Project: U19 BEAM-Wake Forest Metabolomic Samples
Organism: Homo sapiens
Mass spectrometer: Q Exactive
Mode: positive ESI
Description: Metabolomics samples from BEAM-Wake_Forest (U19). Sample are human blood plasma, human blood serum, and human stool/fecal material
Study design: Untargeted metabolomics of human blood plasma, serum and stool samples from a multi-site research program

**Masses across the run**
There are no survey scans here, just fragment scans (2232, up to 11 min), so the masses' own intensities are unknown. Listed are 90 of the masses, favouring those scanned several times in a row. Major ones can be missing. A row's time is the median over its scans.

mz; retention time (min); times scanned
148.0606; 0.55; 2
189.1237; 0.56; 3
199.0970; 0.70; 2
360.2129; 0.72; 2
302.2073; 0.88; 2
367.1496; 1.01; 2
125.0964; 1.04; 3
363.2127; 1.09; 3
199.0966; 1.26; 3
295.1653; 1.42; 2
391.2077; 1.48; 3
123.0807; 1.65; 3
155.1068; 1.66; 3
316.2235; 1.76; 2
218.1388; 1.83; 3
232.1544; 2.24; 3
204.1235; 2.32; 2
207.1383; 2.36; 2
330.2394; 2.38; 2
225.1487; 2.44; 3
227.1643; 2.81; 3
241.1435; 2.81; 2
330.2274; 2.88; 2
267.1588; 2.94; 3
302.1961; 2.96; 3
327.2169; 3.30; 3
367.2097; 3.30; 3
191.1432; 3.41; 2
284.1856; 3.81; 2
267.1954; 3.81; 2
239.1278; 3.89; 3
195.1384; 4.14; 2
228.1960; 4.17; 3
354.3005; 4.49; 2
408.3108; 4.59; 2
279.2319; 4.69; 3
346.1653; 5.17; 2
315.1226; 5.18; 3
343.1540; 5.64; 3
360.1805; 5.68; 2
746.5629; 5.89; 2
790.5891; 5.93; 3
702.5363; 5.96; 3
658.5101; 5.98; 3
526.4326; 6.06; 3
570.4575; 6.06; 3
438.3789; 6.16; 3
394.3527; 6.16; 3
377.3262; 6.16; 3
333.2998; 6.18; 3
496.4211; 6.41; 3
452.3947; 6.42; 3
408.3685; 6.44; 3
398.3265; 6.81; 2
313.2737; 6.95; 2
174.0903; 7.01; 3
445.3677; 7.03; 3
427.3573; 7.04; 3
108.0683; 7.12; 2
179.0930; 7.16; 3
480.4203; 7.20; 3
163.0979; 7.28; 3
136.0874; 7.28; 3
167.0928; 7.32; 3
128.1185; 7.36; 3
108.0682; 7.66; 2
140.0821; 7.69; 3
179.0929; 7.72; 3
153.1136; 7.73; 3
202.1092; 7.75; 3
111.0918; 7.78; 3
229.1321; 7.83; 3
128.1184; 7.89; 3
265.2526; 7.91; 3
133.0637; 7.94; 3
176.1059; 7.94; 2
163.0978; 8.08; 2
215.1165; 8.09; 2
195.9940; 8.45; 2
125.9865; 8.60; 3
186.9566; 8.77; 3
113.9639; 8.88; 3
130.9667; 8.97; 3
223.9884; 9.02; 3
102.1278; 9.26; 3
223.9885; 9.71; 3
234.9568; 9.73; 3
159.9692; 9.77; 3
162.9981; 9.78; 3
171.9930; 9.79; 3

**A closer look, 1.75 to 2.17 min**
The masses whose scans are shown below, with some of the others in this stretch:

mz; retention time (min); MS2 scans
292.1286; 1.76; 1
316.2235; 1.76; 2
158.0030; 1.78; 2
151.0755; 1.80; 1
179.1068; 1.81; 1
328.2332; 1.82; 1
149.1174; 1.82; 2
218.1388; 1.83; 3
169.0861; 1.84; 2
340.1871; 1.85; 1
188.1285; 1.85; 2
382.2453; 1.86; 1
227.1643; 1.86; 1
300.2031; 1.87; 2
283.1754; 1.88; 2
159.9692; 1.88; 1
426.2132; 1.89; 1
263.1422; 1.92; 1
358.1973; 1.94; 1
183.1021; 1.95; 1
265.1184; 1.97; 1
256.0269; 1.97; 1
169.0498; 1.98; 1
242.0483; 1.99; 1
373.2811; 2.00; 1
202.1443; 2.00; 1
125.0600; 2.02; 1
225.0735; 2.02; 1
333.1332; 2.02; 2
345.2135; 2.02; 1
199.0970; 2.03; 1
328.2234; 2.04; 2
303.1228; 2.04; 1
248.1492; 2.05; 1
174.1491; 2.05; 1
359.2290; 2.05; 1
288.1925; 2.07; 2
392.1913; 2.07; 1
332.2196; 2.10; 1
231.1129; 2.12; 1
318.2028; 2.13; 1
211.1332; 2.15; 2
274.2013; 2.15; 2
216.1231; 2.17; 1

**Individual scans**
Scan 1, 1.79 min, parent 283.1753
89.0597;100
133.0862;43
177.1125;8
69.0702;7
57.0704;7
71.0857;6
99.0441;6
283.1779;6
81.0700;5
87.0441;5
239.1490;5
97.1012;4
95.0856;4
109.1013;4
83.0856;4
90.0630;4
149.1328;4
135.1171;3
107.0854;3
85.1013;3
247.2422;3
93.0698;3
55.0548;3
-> C12H26O7, [M+H]+: Hexaethylene glycol or an isomer (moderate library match). OCCOCCOCCOCCOCCOCCO.
Annotated peaks: 283.1779 C12H27O7+ (precursor); 239.1490 C10H23O6+ (loss of C2H4O); 177.1125 C8H17O4+; 133.0862 C6H13O3+; 89.0597 C4H9O2+; 87.0441 C4H7O2+

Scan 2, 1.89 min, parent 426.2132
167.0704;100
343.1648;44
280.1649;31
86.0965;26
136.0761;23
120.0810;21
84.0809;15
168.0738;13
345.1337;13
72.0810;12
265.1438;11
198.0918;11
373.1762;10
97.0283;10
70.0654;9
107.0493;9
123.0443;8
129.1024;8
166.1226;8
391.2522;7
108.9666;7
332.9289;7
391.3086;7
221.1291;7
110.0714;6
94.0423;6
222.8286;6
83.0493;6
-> Best ion formula, uncertain: C22H28N5O4+. Confidence 0.61.
Annotated peaks: 343.1648 C19H23N2O4+ (loss of C3H5N3); 265.1438 C15H21O4+; 221.1291 C12H17N2O2+; 198.0918 C13H12NO+; 167.0704 C9H11O3+; 166.1226 C10H16NO+; 136.0761 C8H10NO+; 129.1024 C6H13N2O+; 123.0443 C7H7O2+; 120.0810 C8H10N+; 110.0714 C5H8N3+; 107.0493 C7H7O+; 97.0283 C5H5O2+; 86.0965 C5H12N+; 84.0809 C5H10N+; 83.0493 C5H7O+; 72.0810 C4H10N+; 70.0654 C4H8N+

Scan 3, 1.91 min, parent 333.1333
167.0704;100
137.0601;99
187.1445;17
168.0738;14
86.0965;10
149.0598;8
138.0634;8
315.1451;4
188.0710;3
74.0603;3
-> The ion at 167.0704 would be the monomer if this is a proton-bound dimer. Fragments with one fitting formula: 137.0601 C8H9O2+, 86.0965 C5H12N+. No formula scored well. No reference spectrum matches.

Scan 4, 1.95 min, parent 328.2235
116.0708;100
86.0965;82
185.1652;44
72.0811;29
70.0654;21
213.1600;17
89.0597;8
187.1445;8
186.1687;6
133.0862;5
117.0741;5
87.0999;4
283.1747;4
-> Likely formula C16H29N3O4 ([M+H]+, ion C16H30N3O4+). Confidence 0.99. Likely class: Carboxylic acids and derivatives.
Ranked candidates for C16H29N3O4 [M+H]+: Ile-Val-Pro, CCC(C)C(N)C(=O)NC(C(=O)N1CCCC1C(=O)O)C(C)C, p=10%; Val-Ile-Pro, CCC(C)C(NC(=O)C(N)C(C)C)C(=O)N1CCCC1C(=O)O, p=8%; Leu-Val-Pro, CC(C)CC(N)C(=O)NC(C(=O)N1CCCC1C(=O)O)C(C)C, p=6%; Val-Leu-Pro, CC(C)CC(NC(=O)C(N)C(C)C)C(=O)N1CCCC1C(=O)O, p=4%; not listed, p=72%
Annotated peaks: 213.1600 C11H21N2O2+; 187.1445 C9H19N2O2+; 185.1652 C10H21N2O+; 116.0708 C5H10NO2+; 86.0965 C5H12N+; 72.0811 C4H10N+; 70.0654 C4H8N+

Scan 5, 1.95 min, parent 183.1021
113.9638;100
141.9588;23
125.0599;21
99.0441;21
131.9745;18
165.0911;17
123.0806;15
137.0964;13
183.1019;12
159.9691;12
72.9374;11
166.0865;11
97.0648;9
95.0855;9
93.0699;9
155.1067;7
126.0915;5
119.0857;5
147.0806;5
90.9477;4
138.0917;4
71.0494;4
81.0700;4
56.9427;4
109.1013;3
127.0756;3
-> Likely formula C10H14O3 ([M+H]+, ion C10H15O3+). Some main peaks are unassigned, so the spectrum may be mixed.

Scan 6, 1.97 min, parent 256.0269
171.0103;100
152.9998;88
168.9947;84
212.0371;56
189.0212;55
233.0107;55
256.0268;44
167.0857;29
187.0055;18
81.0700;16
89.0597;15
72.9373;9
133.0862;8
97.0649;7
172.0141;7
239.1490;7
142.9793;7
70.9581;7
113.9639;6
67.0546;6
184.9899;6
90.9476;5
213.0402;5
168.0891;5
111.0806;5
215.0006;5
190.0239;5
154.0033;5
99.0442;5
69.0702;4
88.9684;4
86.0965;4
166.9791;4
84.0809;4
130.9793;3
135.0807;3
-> Likely iron adduct ion: FeC9H14NO4+. Confidence 0.83.

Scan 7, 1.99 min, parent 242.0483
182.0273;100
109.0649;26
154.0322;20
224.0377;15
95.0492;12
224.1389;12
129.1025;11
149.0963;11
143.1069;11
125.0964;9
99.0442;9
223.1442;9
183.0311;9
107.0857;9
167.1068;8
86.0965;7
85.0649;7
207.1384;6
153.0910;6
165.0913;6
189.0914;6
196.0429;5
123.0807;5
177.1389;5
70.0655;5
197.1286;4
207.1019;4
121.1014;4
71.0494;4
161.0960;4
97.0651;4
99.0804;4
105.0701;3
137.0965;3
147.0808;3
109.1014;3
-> Likely formula C10H11NO4S ([M+H]+, ion C10H12NO4S+). Confidence 0.78.
Annotated peaks: 224.0377 C10H10NO3S+ (loss of H2O); 196.0429 C9H10NO2S+ (loss of CH2O2); 182.0273 C8H8NO2S+ (loss of C2H4O2); 154.0322 C7H8NOS+ (loss of C3H4O3); 123.0807 C8H11O+; 109.0649 C7H9O+; 107.0857 C8H11+; 99.0442 C5H7O2+; 95.0492 C6H7O+; 85.0649 C5H9O+; 70.0655 C4H8N+

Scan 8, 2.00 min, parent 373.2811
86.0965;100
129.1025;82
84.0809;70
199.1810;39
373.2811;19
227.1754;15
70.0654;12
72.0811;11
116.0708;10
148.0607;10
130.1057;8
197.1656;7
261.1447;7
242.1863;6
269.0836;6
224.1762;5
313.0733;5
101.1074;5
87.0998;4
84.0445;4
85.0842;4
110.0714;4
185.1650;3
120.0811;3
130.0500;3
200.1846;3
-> Likely formula C18H36N4O4 ([M+H]+, ion C18H37N4O4+). Confidence 0.98.
Ranked candidates for C18H36N4O4 [M+H]+: Lys-Leu-Leu, CC(C)CC(NC(=O)C(CC(C)C)NC(=O)C(N)CCCCN)C(=O)O, p=8%; Lys-Leu-Ile, CCC(C)C(NC(=O)C(CC(C)C)NC(=O)C(N)CCCCN)C(=O)O, p=4%; Lys-Ile-Leu, CCC(C)C(NC(=O)C(N)CCCCN)C(=O)NC(CC(C)C)C(=O)O, p=4%; Lys-Ile-Ile, CCC(C)C(NC(=O)C(NC(=O)C(N)CCCCN)C(C)CC)C(=O)O, p=4%; not listed, p=80%
Annotated peaks: 373.2811 C18H37N4O4+ (precursor); 242.1863 C12H24N3O2+; 227.1754 C12H23N2O2+; 224.1762 C12H22N3O+; 199.1810 C11H23N2O+; 197.1656 C11H21N2O+; 148.0607 C5H10NO4+; 129.1025 C6H13N2O+; 116.0708 C5H10NO2+; 101.1074 C5H13N2+; 86.0965 C5H12N+; 84.0809 C5H10N+; 72.0811 C4H10N+; 70.0654 C4H8N+

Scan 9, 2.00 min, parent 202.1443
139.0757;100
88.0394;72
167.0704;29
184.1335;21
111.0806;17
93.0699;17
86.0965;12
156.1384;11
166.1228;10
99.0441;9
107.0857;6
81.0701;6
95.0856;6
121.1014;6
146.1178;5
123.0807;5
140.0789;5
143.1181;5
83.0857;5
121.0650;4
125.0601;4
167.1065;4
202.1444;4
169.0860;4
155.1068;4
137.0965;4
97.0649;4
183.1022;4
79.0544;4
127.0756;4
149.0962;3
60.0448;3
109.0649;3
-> Best ion formula, uncertain: C10H20NO3+. Confidence 0.81.
Annotated peaks: 202.1444 C10H20NO3+ (precursor); 184.1335 C10H18NO2+ (loss of H2O); 167.1065 C10H15O2+ (loss of H2O + NH3); 166.1228 C10H16NO+ (loss of 2 H2O); 156.1384 C9H18NO+ (loss of CH2O2); 146.1178 C7H16NO2+ (loss of C3H4O); 139.0757 C8H11O2+; 125.0601 C7H9O2+; 123.0807 C8H11O+; 121.1014 C9H13+; 121.0650 C8H9O+; 111.0806 C7H11O+ (loss of C3H9NO2); 107.0857 C8H11+; 99.0441 C5H7O2+; 95.0856 C7H11+; 93.0699 C7H9+; 88.0394 C3H6NO2+; 86.0965 C5H12N+; 83.0857 C6H11+; 81.0701 C6H9+

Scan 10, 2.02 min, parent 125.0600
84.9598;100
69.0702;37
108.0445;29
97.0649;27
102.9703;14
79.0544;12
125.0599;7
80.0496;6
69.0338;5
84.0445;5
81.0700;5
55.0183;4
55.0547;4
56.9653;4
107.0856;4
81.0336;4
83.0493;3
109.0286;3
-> Best ion formula, uncertain: C7H9O2+. This scan alone may not settle the call. Some main peaks are unassigned, so the spectrum may be mixed.

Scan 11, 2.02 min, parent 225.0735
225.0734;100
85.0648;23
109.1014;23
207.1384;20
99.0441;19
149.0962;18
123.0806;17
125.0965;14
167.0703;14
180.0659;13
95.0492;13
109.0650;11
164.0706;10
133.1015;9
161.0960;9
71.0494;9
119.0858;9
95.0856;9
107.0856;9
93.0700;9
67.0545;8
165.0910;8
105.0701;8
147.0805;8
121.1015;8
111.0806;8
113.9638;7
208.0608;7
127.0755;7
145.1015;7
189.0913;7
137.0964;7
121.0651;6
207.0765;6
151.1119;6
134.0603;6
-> Likely formula C9H14O5 ([M+Na]+, ion C9H14NaO5+). Confidence 0.74.
Annotated peaks: 225.0734 C9H14NaO5+ (precursor); 167.0703 C9H11O3+; 127.0755 C7H11O2+ (loss of C2H3NaO3); 123.0806 C8H11O+; 121.0651 C8H9O+; 111.0806 C7H11O+; 109.0650 C7H9O+; 107.0856 C8H11+; 105.0701 C8H9+; 99.0441 C5H7O2+; 95.0856 C7H11+; 95.0492 C6H7O+; 93.0700 C7H9+; 85.0648 C5H9O+; 71.0494 C4H7O+; 67.0545 C5H7+

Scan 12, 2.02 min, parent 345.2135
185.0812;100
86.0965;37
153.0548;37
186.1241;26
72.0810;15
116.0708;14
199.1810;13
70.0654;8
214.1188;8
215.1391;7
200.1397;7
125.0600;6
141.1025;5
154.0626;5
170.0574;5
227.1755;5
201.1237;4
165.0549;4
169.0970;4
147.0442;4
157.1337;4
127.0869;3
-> Likely formula C15H28N4O5 ([M+H]+, ion C15H29N4O5+). This scan alone may not settle the call. Confidence 0.92.
Annotated peaks: 227.1755 C12H23N2O2+; 215.1391 C10H19N2O3+; 214.1188 C9H16N3O3+; 201.1237 C9H17N2O3+; 200.1397 C9H18N3O2+; 199.1810 C11H23N2O+; 186.1241 C8H16N3O2+; 185.0812 C9H13O4+; 153.0548 C8H9O3+; 141.1025 C7H13N2O+; 125.0600 C7H9O2+; 116.0708 C5H10NO2+; 86.0965 C5H12N+; 72.0810 C4H10N+; 70.0654 C4H8N+

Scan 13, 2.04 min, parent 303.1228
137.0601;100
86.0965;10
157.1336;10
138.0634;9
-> Fragments with one fitting formula: 157.1336 C8H17N2O+, 137.0601 C8H9O2+, 86.0965 C5H12N+. No formula scored well. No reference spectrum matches.

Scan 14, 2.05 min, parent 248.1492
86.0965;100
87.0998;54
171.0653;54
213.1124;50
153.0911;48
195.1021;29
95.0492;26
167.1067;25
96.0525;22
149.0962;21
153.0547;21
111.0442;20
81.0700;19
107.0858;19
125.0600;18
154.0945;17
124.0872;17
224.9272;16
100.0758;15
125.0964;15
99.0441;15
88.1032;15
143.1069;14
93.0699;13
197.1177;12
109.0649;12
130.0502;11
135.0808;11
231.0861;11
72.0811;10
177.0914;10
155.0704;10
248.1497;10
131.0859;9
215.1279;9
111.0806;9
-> Best ion formula, uncertain: C11H22NO5+. Confidence 0.63.
Annotated peaks: 248.1497 C11H22NO5+ (precursor); 213.1124 C11H17O4+ (loss of H2O + NH3); 195.1021 C11H15O3+ (loss of 2 H2O + NH3); 177.0914 C11H13O2+; 171.0653 C8H11O4+; 167.1067 C10H15O2+; 155.0704 C8H11O3+; 153.0911 C9H13O2+; 153.0547 C8H9O3+; 149.0962 C10H13O+; 143.1069 C8H15O2+; 135.0808 C9H11O+; 131.0859 C10H11+; 125.0964 C8H13O+; 125.0600 C7H9O2+; 111.0806 C7H11O+; 111.0442 C6H7O2+; 109.0649 C7H9O+; 107.0858 C8H11+; 99.0441 C5H7O2+; 95.0492 C6H7O+; 93.0699 C7H9+; 81.0700 C6H9+

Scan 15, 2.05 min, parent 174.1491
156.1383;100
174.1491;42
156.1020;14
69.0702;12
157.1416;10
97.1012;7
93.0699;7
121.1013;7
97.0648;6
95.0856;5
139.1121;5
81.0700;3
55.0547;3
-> [M+H]+ of C9H19NO2; best candidate, uncertain: 9-aminononanoic acid, NCCCCCCCCC(=O)O. Confidence 0.68.
Ranked candidates for C9H19NO2 [M+H]+: 9-aminononanoic acid, NCCCCCCCCC(=O)O, p=68%; not listed, p=32%
Annotated peaks: 174.1491 C9H20NO2+ (precursor); 156.1383 C9H18NO+ (loss of H2O); 139.1121 C9H15O+ (loss of H2O + NH3); 121.1013 C9H13+ (loss of 2 H2O + NH3); 97.1012 C7H13+ (loss of C2H7NO2); 97.0648 C6H9O+; 95.0856 C7H11+; 93.0699 C7H9+; 69.0702 C5H9+

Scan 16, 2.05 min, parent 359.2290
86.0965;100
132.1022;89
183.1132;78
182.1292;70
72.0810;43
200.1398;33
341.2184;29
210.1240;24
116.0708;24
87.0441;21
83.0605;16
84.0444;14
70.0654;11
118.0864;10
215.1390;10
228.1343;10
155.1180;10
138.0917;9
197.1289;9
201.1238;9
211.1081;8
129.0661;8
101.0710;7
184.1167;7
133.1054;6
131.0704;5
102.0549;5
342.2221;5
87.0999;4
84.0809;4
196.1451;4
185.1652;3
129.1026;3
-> [M+H]+ of C16H30N4O5; a weak lead is Gln-Val-Leu, CC(C)CC(NC(=O)C(NC(=O)C(N)CCC(N)=O)C(C)C)C(=O)O or something close to it. Confidence 0.52.
Ranked candidates for C16H30N4O5 [M+H]+: Gln-Val-Leu, CC(C)CC(NC(=O)C(NC(=O)C(N)CCC(N)=O)C(C)C)C(=O)O, p=33%; Gln-Val-Ile, CCC(C)C(NC(=O)C(NC(=O)C(N)CCC(N)=O)C(C)C)C(=O)O, p=12%; not listed, p=55%
Annotated peaks: 341.2184 C16H29N4O4+ (loss of H2O); 228.1343 C10H18N3O3+; 215.1390 C10H19N2O3+; 211.1081 C10H15N2O3+; 210.1240 C10H16N3O2+; 201.1238 C9H17N2O3+; 200.1398 C9H18N3O2+; 197.1289 C10H17N2O2+; 183.1132 C9H15N2O2+; 182.1292 C9H16N3O+; 155.1180 C8H15N2O+; 138.0917 C8H12NO+; 132.1022 C6H14NO2+; 131.0704 C6H11O3+; 129.0661 C5H9N2O2+; 118.0864 C5H12NO2+; 116.0708 C5H10NO2+; 102.0549 C4H8NO2+; 101.0710 C4H9N2O+; 87.0441 C4H7O2+; 86.0965 C5H12N+; 84.0809 C5H10N+; 84.0444 C4H6NO+; 83.0605 C4H7N2+; 72.0810 C4H10N+; 70.0654 C4H8N+

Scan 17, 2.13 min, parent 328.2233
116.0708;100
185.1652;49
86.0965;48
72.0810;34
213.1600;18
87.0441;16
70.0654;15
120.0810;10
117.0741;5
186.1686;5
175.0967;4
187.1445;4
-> Likely formula C16H29N3O4 ([M+H]+, ion C16H30N3O4+). Confidence 0.99. Likely class: Carboxylic acids and derivatives.
Ranked candidates for C16H29N3O4 [M+H]+: Ile-Val-Pro, CCC(C)C(N)C(=O)NC(C(=O)N1CCCC1C(=O)O)C(C)C, p=10%; Val-Ile-Pro, CCC(C)C(NC(=O)C(N)C(C)C)C(=O)N1CCCC1C(=O)O, p=8%; Leu-Val-Pro, CC(C)CC(N)C(=O)NC(C(=O)N1CCCC1C(=O)O)C(C)C, p=6%; Val-Leu-Pro, CC(C)CC(NC(=O)C(N)C(C)C)C(=O)N1CCCC1C(=O)O, p=4%; not listed, p=72%
Annotated peaks: 213.1600 C11H21N2O2+; 185.1652 C10H21N2O+; 175.0967 C8H15O4+; 120.0810 C8H10N+; 116.0708 C5H10NO2+; 87.0441 C4H7O2+; 86.0965 C5H12N+; 72.0810 C4H10N+; 70.0654 C4H8N+

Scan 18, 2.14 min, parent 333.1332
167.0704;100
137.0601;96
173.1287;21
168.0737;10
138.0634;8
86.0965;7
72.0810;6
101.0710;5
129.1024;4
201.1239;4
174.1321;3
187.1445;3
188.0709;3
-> The ion is C18H21O6+. Confidence 1.00.
Annotated peaks: 167.0704 C9H11O3+; 137.0601 C8H9O2+

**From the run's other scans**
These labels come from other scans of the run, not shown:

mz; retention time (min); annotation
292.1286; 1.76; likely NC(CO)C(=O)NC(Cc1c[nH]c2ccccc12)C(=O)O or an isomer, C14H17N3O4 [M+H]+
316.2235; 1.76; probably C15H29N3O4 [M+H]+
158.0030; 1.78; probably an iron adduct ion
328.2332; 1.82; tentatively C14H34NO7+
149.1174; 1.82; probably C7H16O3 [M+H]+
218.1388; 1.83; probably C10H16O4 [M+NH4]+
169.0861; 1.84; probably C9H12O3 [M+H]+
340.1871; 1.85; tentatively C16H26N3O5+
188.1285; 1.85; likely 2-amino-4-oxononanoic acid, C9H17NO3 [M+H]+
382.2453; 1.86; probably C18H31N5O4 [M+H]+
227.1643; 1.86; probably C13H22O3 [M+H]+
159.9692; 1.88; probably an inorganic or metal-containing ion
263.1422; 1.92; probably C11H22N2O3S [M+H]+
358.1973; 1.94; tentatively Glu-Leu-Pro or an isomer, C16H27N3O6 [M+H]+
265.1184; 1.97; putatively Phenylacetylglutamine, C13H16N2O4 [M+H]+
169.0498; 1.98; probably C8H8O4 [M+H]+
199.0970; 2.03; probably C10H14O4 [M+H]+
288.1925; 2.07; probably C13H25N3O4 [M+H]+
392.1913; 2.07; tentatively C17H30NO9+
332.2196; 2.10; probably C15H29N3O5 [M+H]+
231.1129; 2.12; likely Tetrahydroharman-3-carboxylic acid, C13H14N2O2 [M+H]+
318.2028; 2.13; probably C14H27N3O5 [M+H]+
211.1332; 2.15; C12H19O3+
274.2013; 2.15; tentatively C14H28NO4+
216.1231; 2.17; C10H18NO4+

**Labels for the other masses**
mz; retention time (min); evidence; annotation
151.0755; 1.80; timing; probably [M+H-H2O]+ of the molecule that gives 169.0861 (C9H12O3)
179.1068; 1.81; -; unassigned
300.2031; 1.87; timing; probably [M+NH4]+ of the molecule that gives 283.1754 (tentatively Hexaethylene glycol or an isomer), usually a lab contaminant
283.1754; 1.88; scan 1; tentatively Hexaethylene glycol or an isomer, C12H26O7 [M+H]+, usually a lab contaminant
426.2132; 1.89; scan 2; tentatively C22H28N5O4+
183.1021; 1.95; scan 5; probably C10H14O3 [M+H]+ (the spectrum may be mixed)
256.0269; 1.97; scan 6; probably an iron adduct ion
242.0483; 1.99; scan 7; probably C10H11NO4S [M+H]+
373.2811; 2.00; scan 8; probably C18H36N4O4 [M+H]+
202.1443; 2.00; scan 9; tentatively C10H20NO3+
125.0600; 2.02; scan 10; tentatively C7H9O2+ (the spectrum may be mixed)
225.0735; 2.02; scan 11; probably C9H14O5 [M+Na]+
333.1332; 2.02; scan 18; C18H21O6+
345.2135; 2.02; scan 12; probably C15H28N4O5 [M+H]+
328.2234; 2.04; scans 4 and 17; probably C16H29N3O4 [M+H]+
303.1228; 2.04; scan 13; unassigned
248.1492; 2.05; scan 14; tentatively C11H22NO5+
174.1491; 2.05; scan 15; tentatively 9-aminononanoic acid, C9H19NO2 [M+H]+
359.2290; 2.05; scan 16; tentatively Gln-Val-Leu or an isomer, C16H30N4O5 [M+H]+

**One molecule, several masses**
- At 1.84 min, 2 masses probably come from one molecule, C9H12O3: 169.0861 [M+H]+ and 151.0755 [M+H-H2O]+.
- At 1.88 min, 2 masses probably come from one molecule, tentatively Hexaethylene glycol or an isomer (C12H26O7), usually a lab contaminant: 283.1754 [M+H]+ and 300.2031 [M+NH4]+.